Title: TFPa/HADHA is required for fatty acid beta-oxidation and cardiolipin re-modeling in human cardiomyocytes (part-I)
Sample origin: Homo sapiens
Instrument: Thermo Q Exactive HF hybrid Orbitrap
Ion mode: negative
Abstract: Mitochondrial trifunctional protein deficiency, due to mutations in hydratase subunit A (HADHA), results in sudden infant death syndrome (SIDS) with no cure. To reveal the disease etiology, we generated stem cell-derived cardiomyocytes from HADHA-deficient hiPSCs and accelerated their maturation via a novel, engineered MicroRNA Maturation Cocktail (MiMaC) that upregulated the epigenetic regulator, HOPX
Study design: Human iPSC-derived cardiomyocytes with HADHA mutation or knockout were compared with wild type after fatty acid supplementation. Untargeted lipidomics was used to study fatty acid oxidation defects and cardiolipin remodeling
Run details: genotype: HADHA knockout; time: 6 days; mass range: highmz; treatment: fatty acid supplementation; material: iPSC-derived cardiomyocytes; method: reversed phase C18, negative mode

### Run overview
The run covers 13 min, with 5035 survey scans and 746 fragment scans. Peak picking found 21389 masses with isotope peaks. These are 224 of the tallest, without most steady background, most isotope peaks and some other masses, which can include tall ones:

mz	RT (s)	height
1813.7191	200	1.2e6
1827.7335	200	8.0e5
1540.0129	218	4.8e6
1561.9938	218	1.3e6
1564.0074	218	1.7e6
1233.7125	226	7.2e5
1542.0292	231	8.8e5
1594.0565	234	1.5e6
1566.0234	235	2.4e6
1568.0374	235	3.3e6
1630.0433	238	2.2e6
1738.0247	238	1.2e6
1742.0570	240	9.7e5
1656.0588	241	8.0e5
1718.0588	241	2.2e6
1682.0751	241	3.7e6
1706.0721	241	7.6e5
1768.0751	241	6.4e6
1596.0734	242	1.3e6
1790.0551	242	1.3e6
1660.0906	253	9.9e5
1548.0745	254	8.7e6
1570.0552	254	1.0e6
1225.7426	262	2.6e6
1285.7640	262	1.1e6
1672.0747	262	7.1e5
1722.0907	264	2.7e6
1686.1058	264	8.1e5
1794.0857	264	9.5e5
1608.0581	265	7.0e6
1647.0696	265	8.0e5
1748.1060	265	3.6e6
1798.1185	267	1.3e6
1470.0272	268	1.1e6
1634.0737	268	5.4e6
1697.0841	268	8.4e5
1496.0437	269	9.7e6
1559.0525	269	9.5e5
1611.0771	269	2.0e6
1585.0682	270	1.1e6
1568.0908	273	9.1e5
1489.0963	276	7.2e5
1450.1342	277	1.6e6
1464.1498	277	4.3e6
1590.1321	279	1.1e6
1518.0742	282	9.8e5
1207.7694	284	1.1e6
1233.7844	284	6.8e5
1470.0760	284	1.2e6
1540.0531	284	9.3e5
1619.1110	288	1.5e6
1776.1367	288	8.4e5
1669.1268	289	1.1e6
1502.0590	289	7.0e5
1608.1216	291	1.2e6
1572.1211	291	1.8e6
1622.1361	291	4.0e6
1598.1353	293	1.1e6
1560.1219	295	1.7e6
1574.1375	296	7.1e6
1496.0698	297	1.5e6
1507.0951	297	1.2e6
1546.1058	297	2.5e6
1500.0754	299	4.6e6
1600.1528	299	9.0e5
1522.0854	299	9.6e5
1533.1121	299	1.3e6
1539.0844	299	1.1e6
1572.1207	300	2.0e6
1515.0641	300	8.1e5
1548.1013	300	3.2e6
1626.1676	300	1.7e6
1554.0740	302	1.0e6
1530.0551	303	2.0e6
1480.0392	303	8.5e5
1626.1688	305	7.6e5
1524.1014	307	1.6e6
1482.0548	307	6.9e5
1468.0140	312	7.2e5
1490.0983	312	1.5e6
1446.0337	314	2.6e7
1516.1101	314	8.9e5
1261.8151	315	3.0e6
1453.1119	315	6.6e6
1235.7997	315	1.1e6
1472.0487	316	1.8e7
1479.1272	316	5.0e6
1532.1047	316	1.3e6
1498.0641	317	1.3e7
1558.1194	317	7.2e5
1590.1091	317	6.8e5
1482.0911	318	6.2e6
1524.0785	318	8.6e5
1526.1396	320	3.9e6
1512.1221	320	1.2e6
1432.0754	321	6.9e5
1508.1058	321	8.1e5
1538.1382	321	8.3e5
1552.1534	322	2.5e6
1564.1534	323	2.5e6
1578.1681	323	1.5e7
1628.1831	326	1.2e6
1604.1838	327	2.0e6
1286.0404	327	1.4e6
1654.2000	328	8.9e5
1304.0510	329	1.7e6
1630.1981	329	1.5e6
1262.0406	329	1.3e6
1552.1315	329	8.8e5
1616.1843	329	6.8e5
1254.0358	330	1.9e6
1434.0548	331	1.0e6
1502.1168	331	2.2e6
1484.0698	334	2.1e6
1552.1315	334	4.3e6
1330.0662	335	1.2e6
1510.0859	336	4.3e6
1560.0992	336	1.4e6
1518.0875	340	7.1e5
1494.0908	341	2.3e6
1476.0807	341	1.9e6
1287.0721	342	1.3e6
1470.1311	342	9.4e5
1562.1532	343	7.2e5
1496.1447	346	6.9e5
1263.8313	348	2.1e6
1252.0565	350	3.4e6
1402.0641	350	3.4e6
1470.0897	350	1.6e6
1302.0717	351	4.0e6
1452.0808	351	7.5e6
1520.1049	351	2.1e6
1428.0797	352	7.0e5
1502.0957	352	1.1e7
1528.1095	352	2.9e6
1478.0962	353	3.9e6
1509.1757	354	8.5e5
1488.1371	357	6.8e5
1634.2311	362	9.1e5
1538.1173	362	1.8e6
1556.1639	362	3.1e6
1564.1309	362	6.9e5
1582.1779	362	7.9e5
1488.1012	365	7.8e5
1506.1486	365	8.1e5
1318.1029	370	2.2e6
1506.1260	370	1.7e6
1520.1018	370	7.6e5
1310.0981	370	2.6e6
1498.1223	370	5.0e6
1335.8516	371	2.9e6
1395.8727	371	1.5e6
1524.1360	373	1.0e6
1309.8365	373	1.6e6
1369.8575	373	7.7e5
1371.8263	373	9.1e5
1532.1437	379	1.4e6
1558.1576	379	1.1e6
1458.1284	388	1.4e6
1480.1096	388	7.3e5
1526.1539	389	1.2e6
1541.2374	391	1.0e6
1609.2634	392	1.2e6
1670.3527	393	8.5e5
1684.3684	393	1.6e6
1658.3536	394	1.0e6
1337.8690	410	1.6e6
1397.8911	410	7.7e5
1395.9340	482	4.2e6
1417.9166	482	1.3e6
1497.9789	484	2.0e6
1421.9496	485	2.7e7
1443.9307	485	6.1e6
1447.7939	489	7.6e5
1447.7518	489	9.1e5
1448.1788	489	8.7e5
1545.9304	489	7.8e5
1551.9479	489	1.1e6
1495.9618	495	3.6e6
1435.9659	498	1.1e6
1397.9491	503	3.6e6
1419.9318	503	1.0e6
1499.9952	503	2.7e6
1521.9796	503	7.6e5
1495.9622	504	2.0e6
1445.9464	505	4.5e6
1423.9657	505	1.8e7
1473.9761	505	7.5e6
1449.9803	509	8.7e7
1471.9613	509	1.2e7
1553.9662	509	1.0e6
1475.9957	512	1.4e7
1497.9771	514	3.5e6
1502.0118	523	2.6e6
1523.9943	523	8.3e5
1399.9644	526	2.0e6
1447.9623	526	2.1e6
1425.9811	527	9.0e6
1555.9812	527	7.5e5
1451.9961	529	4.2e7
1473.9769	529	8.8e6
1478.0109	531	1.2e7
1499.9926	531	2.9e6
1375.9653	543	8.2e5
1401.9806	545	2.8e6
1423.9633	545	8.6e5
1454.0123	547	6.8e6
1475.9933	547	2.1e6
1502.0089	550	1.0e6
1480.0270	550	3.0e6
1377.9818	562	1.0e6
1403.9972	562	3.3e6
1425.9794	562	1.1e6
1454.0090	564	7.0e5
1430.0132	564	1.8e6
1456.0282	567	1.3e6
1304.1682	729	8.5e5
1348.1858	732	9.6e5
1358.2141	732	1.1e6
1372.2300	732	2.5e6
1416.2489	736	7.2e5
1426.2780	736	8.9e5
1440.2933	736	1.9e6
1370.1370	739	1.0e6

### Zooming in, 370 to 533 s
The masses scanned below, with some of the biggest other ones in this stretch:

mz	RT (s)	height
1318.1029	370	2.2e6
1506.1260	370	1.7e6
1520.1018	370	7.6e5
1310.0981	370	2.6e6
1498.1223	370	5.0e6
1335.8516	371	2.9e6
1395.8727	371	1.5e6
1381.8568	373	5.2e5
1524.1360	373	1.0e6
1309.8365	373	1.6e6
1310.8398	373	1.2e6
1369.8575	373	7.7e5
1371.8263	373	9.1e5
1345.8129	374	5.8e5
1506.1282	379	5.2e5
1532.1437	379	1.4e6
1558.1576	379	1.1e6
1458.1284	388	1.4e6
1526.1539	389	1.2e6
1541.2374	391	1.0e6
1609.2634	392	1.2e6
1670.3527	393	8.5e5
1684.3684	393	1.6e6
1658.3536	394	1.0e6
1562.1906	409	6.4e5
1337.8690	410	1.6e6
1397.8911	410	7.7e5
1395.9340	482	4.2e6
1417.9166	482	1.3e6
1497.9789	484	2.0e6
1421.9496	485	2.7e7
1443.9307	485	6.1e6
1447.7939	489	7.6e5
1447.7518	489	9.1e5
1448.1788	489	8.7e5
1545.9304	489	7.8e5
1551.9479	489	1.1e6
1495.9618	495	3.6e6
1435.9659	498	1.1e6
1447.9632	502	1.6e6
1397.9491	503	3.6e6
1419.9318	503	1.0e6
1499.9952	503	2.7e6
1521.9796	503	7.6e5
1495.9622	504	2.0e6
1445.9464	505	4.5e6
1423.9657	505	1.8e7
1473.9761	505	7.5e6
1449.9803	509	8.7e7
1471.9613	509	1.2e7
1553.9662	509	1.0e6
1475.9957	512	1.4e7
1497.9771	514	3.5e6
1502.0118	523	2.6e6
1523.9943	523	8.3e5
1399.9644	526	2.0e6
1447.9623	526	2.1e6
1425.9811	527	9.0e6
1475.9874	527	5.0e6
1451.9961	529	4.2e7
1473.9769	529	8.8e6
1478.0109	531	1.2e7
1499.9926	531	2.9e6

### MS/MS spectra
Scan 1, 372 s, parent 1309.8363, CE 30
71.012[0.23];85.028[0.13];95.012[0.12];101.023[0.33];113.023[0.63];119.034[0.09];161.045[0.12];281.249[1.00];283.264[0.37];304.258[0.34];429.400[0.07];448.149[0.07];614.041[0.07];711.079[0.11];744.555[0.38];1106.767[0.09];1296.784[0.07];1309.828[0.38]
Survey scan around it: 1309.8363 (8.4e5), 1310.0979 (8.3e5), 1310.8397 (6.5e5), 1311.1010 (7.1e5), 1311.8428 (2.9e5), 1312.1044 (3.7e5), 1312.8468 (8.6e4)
Tentative composition C66H121N2O23-.

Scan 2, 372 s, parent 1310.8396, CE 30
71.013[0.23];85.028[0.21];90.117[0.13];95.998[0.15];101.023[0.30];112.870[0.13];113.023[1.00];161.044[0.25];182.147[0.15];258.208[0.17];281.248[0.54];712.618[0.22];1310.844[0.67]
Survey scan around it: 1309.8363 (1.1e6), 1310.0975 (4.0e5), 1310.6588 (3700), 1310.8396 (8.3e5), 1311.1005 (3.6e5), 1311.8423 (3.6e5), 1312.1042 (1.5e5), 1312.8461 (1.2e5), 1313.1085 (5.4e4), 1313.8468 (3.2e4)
Tentative composition C66H121N2O23-. What was isolated is the M+1 isotope of that ion.

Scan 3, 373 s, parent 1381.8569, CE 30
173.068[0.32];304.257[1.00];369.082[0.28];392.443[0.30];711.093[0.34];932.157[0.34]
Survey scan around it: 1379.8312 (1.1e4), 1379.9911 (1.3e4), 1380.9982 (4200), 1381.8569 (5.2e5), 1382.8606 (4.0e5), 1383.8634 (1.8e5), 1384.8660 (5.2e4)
Tentative composition C69H125N2O25-. This ion alone may not settle the call. Much of the strong signal is not assigned to this ion.

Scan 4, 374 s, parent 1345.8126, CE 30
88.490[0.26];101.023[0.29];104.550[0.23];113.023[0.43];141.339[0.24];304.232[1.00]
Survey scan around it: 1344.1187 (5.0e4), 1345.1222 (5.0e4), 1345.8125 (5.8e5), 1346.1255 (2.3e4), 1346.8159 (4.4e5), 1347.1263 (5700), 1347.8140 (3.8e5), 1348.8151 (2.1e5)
Comes out with scan 1, and together they fit one molecule, C66H122N2O23, as [M-H]- there and [M+Cl]- here. The ion is then C66H122ClN2O23-.

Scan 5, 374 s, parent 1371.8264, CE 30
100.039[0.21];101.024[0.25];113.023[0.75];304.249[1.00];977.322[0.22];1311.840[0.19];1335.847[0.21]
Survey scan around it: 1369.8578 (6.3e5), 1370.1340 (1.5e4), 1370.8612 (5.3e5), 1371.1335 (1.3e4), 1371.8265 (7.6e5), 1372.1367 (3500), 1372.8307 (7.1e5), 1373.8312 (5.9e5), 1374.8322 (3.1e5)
Tentative composition C68H124ClN2O23-. This ion alone may not settle the call.
Annotated peaks: 101.024 = C4H5O3- | 113.023 = C5H5O3- | 304.249 = C16H34NO4- | 1335.847 = C68H123N2O23- (HCl lost)

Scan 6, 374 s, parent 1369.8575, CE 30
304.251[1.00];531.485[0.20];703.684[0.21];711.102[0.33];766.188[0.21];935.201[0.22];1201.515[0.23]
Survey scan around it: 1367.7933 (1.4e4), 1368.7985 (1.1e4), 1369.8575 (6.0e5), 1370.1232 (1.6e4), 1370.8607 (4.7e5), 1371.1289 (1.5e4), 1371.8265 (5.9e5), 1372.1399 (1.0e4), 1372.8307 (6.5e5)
Comes out with scan 1, and the two masses fit one molecule, C66H122N2O23, as [M-H]- there and [M+CH3COO]- here. The ion is then C68H125N2O25-.

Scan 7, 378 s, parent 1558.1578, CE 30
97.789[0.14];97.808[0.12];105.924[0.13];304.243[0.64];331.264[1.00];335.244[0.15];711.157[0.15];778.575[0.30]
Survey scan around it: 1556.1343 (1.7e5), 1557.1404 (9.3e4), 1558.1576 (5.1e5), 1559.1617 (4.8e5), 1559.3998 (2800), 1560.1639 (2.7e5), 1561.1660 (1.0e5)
Tentative composition C90H163N2O14P2-. This ion alone may not settle the call.

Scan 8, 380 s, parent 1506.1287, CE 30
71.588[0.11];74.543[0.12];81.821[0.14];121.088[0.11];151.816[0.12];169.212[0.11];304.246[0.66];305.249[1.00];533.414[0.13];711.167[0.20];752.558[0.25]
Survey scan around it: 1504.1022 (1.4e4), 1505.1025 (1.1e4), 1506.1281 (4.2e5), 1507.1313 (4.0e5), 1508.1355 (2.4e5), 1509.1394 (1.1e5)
Probably PE O-38:4, C43H80NO7P, as [2M-H]-. This ion alone may not settle the call.
Annotated peaks: 121.088 = C5H13O3- | 305.249 = C20H33O2-

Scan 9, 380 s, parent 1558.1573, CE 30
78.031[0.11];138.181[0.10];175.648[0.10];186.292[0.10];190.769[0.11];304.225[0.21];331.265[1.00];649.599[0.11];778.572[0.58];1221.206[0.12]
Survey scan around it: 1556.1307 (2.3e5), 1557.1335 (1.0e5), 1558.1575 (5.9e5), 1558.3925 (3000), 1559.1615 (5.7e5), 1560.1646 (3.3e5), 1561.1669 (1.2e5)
Probably PE O-40:5, C45H82NO7P, as [2M-H]-. This ion alone may not settle the call.
Annotated peaks: 331.265 = C22H35O2-

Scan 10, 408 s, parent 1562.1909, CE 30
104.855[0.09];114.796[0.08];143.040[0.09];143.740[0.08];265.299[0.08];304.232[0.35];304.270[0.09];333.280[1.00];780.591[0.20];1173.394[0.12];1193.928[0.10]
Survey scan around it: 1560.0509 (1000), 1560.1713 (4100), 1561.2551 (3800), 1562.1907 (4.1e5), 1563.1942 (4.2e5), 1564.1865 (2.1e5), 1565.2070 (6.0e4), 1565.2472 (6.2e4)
Tentatively the lipid PE O-40:4 (C45H84NO7P, [2M-H]-). This ion alone may not settle the call.
Annotated peaks: 333.280 = C22H37O2-

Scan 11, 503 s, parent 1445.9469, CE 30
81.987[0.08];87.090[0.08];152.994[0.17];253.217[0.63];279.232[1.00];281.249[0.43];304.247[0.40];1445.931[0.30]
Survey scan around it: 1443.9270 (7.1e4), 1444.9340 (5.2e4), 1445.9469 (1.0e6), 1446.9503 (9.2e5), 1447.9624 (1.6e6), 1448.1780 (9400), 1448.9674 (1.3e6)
Tentative composition C79H140NaO17P2-. Class: Glycerophospholipids. This ion alone may not settle the call.
Annotated peaks: 152.994 = CH7NaO5P- | 253.217 = C16H29O2- | 279.232 = C18H31O2- | 1445.931 = precursor

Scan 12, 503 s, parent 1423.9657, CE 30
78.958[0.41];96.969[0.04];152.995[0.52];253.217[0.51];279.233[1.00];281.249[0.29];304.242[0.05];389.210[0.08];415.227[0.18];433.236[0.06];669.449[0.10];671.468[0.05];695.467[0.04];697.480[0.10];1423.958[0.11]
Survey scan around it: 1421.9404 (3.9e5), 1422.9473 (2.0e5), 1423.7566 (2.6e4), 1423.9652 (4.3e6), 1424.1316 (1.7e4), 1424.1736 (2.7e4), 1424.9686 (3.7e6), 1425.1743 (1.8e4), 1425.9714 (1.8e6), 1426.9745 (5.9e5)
Likely formula C79H142O17P2 ([M-H]-, ion C79H141O17P2-). Class: Glycerophospholipids.
Annotated peaks: 152.995 = C3H6O5P- | 253.217 = C16H29O2- | 279.233 = C18H31O2- | 1423.958 = precursor

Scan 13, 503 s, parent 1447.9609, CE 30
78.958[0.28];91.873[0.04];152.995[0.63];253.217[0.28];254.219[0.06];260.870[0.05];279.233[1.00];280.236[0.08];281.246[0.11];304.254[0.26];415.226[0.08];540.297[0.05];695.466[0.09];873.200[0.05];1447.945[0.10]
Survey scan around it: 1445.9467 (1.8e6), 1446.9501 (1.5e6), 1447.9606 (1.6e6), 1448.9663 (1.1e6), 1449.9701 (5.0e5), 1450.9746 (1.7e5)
Tentatively the lipid CL 72:9 (C81H140O17P2, [M-H]-). What was isolated is the M+2 isotope of that ion.

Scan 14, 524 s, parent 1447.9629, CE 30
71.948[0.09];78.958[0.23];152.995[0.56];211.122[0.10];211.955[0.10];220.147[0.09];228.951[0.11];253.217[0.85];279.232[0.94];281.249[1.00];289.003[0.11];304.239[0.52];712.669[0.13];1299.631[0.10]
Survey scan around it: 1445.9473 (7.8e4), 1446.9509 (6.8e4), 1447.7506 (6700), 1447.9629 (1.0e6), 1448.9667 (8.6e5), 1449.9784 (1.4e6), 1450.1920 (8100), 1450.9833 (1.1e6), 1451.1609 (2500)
Tentative composition C79H142NaO17P2-. This ion alone may not settle the call.
Annotated peaks: 228.951 = C5H3NaO7P- | 253.217 = C16H29O2- | 279.232 = C18H31O2-

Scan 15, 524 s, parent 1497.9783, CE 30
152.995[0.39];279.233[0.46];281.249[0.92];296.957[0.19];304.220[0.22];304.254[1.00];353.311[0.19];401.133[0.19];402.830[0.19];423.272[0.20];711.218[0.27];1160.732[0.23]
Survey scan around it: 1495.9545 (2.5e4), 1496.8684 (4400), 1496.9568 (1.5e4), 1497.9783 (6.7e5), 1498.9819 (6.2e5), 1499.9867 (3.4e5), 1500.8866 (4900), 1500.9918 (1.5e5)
Tentatively the lipid CL 74:8 (C83H146O17P2, [M+Na-2H]-). This ion alone may not settle the call.
Annotated peaks: 279.233 = C18H31O2- | 304.220 = C23H28-• | 423.272 = C22H40NaO6-

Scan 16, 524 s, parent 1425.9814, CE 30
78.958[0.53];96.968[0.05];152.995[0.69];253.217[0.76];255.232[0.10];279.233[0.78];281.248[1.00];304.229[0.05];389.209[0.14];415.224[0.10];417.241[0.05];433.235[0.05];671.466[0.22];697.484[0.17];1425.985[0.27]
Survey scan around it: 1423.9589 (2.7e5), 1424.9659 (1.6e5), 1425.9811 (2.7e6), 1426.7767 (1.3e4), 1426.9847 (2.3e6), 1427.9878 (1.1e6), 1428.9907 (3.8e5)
Tentative composition C79H143O17P2-. Class: Glycerophospholipids.
Annotated peaks: 152.995 = C3H6O5P- | 253.217 = C16H29O2- | 255.232 = C16H31O2- | 279.233 = C18H31O2- | 389.209 = C19H34O6P- | 415.224 = C21H36O6P- | 417.241 = C21H38O6P- | 433.235 = C21H38O7P- | 1425.985 = precursor

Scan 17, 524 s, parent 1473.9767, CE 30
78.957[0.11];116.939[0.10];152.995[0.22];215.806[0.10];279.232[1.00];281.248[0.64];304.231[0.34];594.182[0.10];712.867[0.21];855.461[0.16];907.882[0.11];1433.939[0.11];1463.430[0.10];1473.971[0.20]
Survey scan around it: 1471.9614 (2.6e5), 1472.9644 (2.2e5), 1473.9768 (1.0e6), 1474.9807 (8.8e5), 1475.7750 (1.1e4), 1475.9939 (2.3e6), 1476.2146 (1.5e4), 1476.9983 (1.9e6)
Tentative composition C83H143O17P2-.
Annotated peaks: 152.995 = C3H6O5P- | 279.232 = C18H31O2- | 1473.971 = precursor

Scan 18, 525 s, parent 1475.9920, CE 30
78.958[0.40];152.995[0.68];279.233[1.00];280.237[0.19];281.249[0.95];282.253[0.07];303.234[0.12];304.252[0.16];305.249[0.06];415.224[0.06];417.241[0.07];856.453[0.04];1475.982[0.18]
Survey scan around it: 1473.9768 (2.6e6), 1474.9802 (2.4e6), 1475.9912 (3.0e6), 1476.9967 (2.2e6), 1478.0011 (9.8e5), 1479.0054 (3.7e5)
Tentatively the lipid CL 74:8 (C83H146O17P2, [M-H]-). This scan alone may not settle the call.
Annotated peaks: 279.233 = C18H31O2- | 303.234 = C20H31O2- | 305.249 = C20H33O2- | 415.224 = C21H36O6P- | 1475.982 = precursor

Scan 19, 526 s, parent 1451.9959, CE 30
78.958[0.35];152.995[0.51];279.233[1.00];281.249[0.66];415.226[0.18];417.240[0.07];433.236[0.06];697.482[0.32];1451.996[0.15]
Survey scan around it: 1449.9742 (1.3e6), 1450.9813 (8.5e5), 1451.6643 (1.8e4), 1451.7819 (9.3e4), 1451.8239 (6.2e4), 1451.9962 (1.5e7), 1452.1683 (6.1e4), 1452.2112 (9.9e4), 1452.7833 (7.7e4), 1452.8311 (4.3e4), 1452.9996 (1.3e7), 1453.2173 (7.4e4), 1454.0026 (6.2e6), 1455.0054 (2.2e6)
Tentative composition C81H145O17P2-.
Annotated peaks: 152.995 = C3H6O5P- | 279.233 = C18H31O2- | 417.240 = C21H38O6P- | 433.236 = C21H38O7P- | 1451.996 = precursor

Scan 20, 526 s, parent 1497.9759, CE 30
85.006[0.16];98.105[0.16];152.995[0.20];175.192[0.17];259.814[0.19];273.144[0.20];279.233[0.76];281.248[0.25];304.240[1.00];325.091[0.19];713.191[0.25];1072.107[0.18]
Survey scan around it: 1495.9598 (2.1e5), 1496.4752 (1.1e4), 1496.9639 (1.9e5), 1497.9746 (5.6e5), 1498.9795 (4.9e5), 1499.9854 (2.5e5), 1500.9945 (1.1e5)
Tentatively the lipid CL 74:8 (C83H146O17P2, [M+Na-2H]-). This ion alone may not settle the call.
Annotated peaks: 279.233 = C18H31O2-

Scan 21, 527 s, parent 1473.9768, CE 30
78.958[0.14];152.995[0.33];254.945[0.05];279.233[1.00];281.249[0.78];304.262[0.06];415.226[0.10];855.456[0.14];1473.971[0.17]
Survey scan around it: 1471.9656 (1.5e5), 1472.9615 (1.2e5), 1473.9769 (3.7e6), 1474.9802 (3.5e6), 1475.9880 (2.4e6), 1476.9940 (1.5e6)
Tentative composition C83H143O17P2-.
Annotated peaks: 152.995 = C3H6O5P- | 279.233 = C18H31O2- | 1473.971 = precursor

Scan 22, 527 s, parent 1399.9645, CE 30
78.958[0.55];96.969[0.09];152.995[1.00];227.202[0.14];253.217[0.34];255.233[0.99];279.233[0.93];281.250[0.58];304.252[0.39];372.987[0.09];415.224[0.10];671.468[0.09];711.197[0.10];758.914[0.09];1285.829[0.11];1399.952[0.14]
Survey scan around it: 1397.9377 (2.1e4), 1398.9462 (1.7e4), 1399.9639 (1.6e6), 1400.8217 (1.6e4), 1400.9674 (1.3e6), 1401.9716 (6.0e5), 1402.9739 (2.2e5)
Tentative composition C77H141O17P2-.
Annotated peaks: 96.969 = H2O4P- | 152.995 = C3H6O5P- | 227.202 = C14H27O2- | 253.217 = C16H29O2- | 255.233 = C16H31O2- | 279.233 = C18H31O2- | 372.987 = C13H11O9P2- | 415.224 = C21H36O6P- | 1285.829 = C69H123O17P2- | 1399.952 = precursor

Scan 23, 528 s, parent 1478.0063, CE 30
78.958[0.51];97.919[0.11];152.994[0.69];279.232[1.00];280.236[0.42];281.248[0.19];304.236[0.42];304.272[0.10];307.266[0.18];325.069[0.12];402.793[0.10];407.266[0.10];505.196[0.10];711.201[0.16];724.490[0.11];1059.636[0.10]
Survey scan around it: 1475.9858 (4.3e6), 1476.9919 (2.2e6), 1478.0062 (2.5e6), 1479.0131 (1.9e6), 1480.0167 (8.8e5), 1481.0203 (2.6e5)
Tentative composition C83H145O17P2-. What was isolated is the M+2 isotope of that ion.

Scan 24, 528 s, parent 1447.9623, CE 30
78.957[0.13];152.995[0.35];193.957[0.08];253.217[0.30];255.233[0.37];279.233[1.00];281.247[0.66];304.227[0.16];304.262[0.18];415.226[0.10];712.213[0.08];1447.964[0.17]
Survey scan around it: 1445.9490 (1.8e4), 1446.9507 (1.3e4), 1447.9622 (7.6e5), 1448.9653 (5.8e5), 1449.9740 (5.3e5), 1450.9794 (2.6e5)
Tentative composition C79H142NaO17P2-. This ion alone may not settle the call.
Annotated peaks: 253.217 = C16H29O2- | 255.233 = C16H31O2- | 279.233 = C18H31O2- | 1447.964 = precursor

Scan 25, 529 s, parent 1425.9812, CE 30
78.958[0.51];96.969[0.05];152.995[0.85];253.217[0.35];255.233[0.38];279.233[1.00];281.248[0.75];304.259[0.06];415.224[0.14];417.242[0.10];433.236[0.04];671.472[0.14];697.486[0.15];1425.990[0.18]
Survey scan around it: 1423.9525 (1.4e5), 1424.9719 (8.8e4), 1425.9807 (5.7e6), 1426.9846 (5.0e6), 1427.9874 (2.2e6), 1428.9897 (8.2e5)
Tentative composition C79H143O17P2-. Class: Glycerophospholipids.
Annotated peaks: 253.217 = C16H29O2- | 255.233 = C16H31O2- | 279.233 = C18H31O2- | 415.224 = C21H36O6P- | 433.236 = C21H38O7P- | 1425.990 = precursor

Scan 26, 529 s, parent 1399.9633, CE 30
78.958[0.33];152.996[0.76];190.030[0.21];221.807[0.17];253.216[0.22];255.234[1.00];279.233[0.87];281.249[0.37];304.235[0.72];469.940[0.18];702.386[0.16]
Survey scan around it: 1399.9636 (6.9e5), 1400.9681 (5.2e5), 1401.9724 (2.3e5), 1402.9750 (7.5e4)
Tentative composition C77H141O17P2-.
Annotated peaks: 152.996 = C3H6O5P- | 253.216 = C16H29O2- | 255.234 = C16H31O2- | 279.233 = C18H31O2-

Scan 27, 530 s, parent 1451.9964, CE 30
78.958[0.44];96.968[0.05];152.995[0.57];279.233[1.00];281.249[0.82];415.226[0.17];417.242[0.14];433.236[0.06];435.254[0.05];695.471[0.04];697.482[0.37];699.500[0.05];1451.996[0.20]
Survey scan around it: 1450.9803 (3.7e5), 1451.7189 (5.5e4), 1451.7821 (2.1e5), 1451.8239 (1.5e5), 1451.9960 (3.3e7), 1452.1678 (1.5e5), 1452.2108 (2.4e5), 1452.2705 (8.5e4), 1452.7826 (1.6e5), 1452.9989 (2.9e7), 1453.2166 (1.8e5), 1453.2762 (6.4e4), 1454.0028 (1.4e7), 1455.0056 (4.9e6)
Tentative composition C81H145O17P2-.
Annotated peaks: 152.995 = C3H6O5P- | 279.233 = C18H31O2- | 415.226 = C21H36O6P- | 433.236 = C21H38O7P- | 435.254 = C28H35O4- | 1451.996 = precursor

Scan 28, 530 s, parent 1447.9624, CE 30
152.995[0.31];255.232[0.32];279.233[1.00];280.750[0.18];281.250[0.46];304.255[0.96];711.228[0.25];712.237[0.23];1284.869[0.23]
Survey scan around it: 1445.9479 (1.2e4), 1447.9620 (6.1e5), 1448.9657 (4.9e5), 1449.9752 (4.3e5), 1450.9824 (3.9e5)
Tentatively the lipid CL 70:5 (C79H144O17P2, [M+Na-2H]-). This ion alone may not settle the call.
Annotated peaks: 255.232 = C16H31O2- | 279.233 = C18H31O2-

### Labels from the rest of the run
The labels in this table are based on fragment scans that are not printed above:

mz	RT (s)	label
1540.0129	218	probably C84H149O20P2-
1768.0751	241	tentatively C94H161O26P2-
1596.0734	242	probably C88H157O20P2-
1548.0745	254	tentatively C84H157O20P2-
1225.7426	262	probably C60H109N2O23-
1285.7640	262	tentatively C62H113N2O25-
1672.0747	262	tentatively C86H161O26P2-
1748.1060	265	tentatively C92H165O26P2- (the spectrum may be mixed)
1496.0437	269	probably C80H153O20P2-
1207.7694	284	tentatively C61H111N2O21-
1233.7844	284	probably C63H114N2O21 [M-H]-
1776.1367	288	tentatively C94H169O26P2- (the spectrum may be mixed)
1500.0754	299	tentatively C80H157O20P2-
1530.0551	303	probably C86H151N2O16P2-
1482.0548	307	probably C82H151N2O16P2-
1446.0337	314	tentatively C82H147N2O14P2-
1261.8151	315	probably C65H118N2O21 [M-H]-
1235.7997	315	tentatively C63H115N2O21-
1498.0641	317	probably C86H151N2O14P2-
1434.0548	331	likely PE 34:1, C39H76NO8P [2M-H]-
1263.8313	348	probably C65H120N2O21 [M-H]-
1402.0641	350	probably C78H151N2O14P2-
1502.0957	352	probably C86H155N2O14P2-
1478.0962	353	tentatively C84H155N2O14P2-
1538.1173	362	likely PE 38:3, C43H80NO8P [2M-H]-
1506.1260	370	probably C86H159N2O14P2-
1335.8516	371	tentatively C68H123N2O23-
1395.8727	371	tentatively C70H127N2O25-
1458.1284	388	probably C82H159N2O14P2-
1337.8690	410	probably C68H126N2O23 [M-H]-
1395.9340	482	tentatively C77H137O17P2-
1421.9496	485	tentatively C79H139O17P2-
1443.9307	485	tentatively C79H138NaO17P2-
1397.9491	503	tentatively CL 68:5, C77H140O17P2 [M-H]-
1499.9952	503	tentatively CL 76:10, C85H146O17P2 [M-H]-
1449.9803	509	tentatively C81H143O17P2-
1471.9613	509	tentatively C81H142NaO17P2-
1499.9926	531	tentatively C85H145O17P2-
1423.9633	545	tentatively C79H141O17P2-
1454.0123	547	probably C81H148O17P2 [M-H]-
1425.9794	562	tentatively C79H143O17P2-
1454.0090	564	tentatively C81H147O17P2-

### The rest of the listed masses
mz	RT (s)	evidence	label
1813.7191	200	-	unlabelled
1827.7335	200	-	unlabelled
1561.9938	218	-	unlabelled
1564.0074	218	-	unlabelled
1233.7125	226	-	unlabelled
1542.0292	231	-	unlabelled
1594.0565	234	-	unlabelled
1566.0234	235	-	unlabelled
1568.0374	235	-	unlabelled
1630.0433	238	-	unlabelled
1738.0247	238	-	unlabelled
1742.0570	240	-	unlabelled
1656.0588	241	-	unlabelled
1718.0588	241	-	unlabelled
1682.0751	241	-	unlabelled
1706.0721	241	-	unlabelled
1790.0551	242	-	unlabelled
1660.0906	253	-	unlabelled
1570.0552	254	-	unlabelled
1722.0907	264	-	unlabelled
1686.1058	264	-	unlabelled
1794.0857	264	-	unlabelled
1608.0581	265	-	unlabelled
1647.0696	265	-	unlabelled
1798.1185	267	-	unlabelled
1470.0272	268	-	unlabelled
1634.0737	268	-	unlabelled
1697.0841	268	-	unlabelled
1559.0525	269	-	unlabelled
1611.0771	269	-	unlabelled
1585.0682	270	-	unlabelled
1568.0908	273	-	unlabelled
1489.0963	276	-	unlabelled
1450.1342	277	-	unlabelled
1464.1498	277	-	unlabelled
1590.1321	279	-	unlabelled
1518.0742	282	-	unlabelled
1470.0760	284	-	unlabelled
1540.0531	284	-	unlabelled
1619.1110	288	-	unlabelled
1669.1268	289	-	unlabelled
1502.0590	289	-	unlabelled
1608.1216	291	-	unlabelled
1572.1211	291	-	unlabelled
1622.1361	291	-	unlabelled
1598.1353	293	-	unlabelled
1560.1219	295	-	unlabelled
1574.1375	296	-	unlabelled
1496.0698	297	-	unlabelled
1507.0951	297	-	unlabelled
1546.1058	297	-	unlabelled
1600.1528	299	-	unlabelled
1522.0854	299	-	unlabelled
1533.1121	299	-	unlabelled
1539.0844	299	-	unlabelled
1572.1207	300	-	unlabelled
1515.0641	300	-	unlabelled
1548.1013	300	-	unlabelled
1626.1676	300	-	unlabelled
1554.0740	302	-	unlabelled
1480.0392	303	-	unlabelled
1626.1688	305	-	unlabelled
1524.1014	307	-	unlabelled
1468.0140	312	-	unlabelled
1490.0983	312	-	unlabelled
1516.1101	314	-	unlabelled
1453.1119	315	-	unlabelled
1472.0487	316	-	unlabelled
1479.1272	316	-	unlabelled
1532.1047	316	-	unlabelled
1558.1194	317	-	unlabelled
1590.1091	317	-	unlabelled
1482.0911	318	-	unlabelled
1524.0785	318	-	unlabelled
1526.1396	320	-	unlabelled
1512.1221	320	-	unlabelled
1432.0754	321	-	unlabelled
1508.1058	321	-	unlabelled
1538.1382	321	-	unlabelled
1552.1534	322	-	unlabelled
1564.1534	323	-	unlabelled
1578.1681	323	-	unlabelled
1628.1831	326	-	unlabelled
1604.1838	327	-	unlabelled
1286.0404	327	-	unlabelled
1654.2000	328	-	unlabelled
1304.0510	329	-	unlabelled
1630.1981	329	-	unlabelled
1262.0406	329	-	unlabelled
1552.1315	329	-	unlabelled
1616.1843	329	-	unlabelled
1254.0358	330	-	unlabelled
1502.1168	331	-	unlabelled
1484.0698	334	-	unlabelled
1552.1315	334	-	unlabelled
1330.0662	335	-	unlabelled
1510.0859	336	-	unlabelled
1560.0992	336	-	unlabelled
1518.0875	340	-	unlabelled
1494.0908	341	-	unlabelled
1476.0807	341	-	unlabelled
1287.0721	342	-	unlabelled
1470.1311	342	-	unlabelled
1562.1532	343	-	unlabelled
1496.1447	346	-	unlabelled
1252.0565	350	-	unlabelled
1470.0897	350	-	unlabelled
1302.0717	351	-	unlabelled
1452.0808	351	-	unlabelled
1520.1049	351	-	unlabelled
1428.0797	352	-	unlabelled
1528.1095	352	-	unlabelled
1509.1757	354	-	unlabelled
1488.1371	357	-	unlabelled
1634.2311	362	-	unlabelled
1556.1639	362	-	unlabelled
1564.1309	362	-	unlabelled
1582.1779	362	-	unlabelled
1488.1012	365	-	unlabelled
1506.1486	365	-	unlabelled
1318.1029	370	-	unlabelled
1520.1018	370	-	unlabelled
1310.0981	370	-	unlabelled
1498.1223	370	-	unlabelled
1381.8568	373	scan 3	tentatively C69H125N2O25- (the spectrum may be mixed)
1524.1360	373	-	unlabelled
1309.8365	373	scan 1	tentatively C66H121N2O23-, which with 1369.8575 and 1345.8129 fits [M-H]- of C66H122N2O23
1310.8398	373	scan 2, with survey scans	probably an isotope peak of 1309.8365
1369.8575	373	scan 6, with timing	probably [M+CH3COO]- of the molecule that gives 1309.8365 (tentatively C66H122N2O23)
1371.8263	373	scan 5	tentatively C68H124ClN2O23-
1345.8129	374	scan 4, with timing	probably [M+Cl]- of the molecule that gives 1309.8365 (tentatively C66H122N2O23)
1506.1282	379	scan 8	likely PE O-38:4, C43H80NO7P [2M-H]-
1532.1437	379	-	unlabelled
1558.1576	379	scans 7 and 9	likely PE O-40:5, C45H82NO7P [2M-H]-
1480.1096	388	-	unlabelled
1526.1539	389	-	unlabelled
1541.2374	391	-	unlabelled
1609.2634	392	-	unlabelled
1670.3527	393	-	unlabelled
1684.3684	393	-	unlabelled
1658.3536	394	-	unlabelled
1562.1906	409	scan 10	tentatively PE O-40:4, C45H84NO7P [2M-H]-
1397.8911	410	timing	probably [M+CH3COO]- of the molecule that gives 1337.8690 (C68H126N2O23)
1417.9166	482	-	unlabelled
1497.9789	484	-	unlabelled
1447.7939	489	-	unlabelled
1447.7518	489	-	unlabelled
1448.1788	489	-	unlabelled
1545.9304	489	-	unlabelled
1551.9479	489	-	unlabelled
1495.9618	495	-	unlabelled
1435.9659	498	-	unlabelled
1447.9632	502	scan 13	perhaps an isotope peak of C81H139O17P2-
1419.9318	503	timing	probably [M+Na-2H]- of the molecule that gives 1397.9491 (tentatively CL 68:5)
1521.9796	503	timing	probably [M+Na-2H]- of the molecule that gives 1499.9952 (tentatively CL 76:10)
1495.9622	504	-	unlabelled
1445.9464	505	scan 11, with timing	probably [M+Na-2H]- of the molecule that gives 1423.9657 (C79H142O17P2)
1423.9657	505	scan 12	probably C79H142O17P2 [M-H]-
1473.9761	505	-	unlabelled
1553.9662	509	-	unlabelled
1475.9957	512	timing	probably [M-H]- of the molecule that gives 1497.9771 (tentatively CL 74:8)
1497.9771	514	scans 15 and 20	tentatively CL 74:8, C83H146O17P2 [M+Na-2H]-
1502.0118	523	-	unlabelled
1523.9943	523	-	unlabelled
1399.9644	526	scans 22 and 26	tentatively C77H141O17P2-
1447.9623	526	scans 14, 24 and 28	tentatively CL 70:5, C79H144O17P2 [M+Na-2H]-
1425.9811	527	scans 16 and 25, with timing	probably [M-H]- of the molecule that gives 1447.9623 (tentatively CL 70:5)
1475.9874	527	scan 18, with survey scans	probably an isotope peak of 1473.9769, and not the ion that its scan alone suggests
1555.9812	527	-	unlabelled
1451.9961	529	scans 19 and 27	tentatively C81H145O17P2-
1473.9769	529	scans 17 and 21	tentatively C83H143O17P2-
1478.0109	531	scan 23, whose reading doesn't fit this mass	unlabelled
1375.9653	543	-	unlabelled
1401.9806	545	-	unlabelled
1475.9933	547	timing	probably [M+Na-2H]- of the molecule that gives 1454.0123 (C81H148O17P2)
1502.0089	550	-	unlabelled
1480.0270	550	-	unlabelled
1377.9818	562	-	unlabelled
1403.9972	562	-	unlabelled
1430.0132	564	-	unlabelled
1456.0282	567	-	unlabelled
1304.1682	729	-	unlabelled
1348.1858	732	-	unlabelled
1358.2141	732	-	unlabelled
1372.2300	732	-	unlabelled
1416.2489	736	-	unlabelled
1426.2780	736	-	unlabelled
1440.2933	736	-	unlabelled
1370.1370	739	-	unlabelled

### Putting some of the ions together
- At 373 s, 3 masses probably come from one molecule, C66H122N2O23: 1309.8365 [M-H]-, 1369.8575 [M+CH3COO]- and 1345.8129 [M+Cl]-.
- At 410 s, 2 masses probably come from one molecule, C68H126N2O23: 1337.8690 [M-H]- and 1397.8911 [M+CH3COO]-.
- At 503 s, 2 masses probably come from one molecule, tentatively CL 68:5 (C77H140O17P2): 1397.9491 [M-H]- and 1419.9318 [M+Na-2H]-.
- At 503 s, 2 masses probably come from one molecule, tentatively CL 76:10 (C85H146O17P2): 1499.9952 [M-H]- and 1521.9796 [M+Na-2H]-.
- At 505 s, 2 masses probably come from one molecule, C79H142O17P2: 1423.9657 [M-H]- and 1445.9464 [M+Na-2H]-.
- At 514 s, 2 masses probably come from one molecule, tentatively CL 74:8 (C83H146O17P2): 1497.9771 [M+Na-2H]- and 1475.9957 [M-H]-.
- At 526 s, 2 masses probably come from one molecule, tentatively CL 70:5 (C79H144O17P2): 1447.9623 [M+Na-2H]- and 1425.9811 [M-H]-.
- At 547 s, 2 masses probably come from one molecule, C81H148O17P2: 1454.0123 [M-H]- and 1475.9933 [M+Na-2H]-.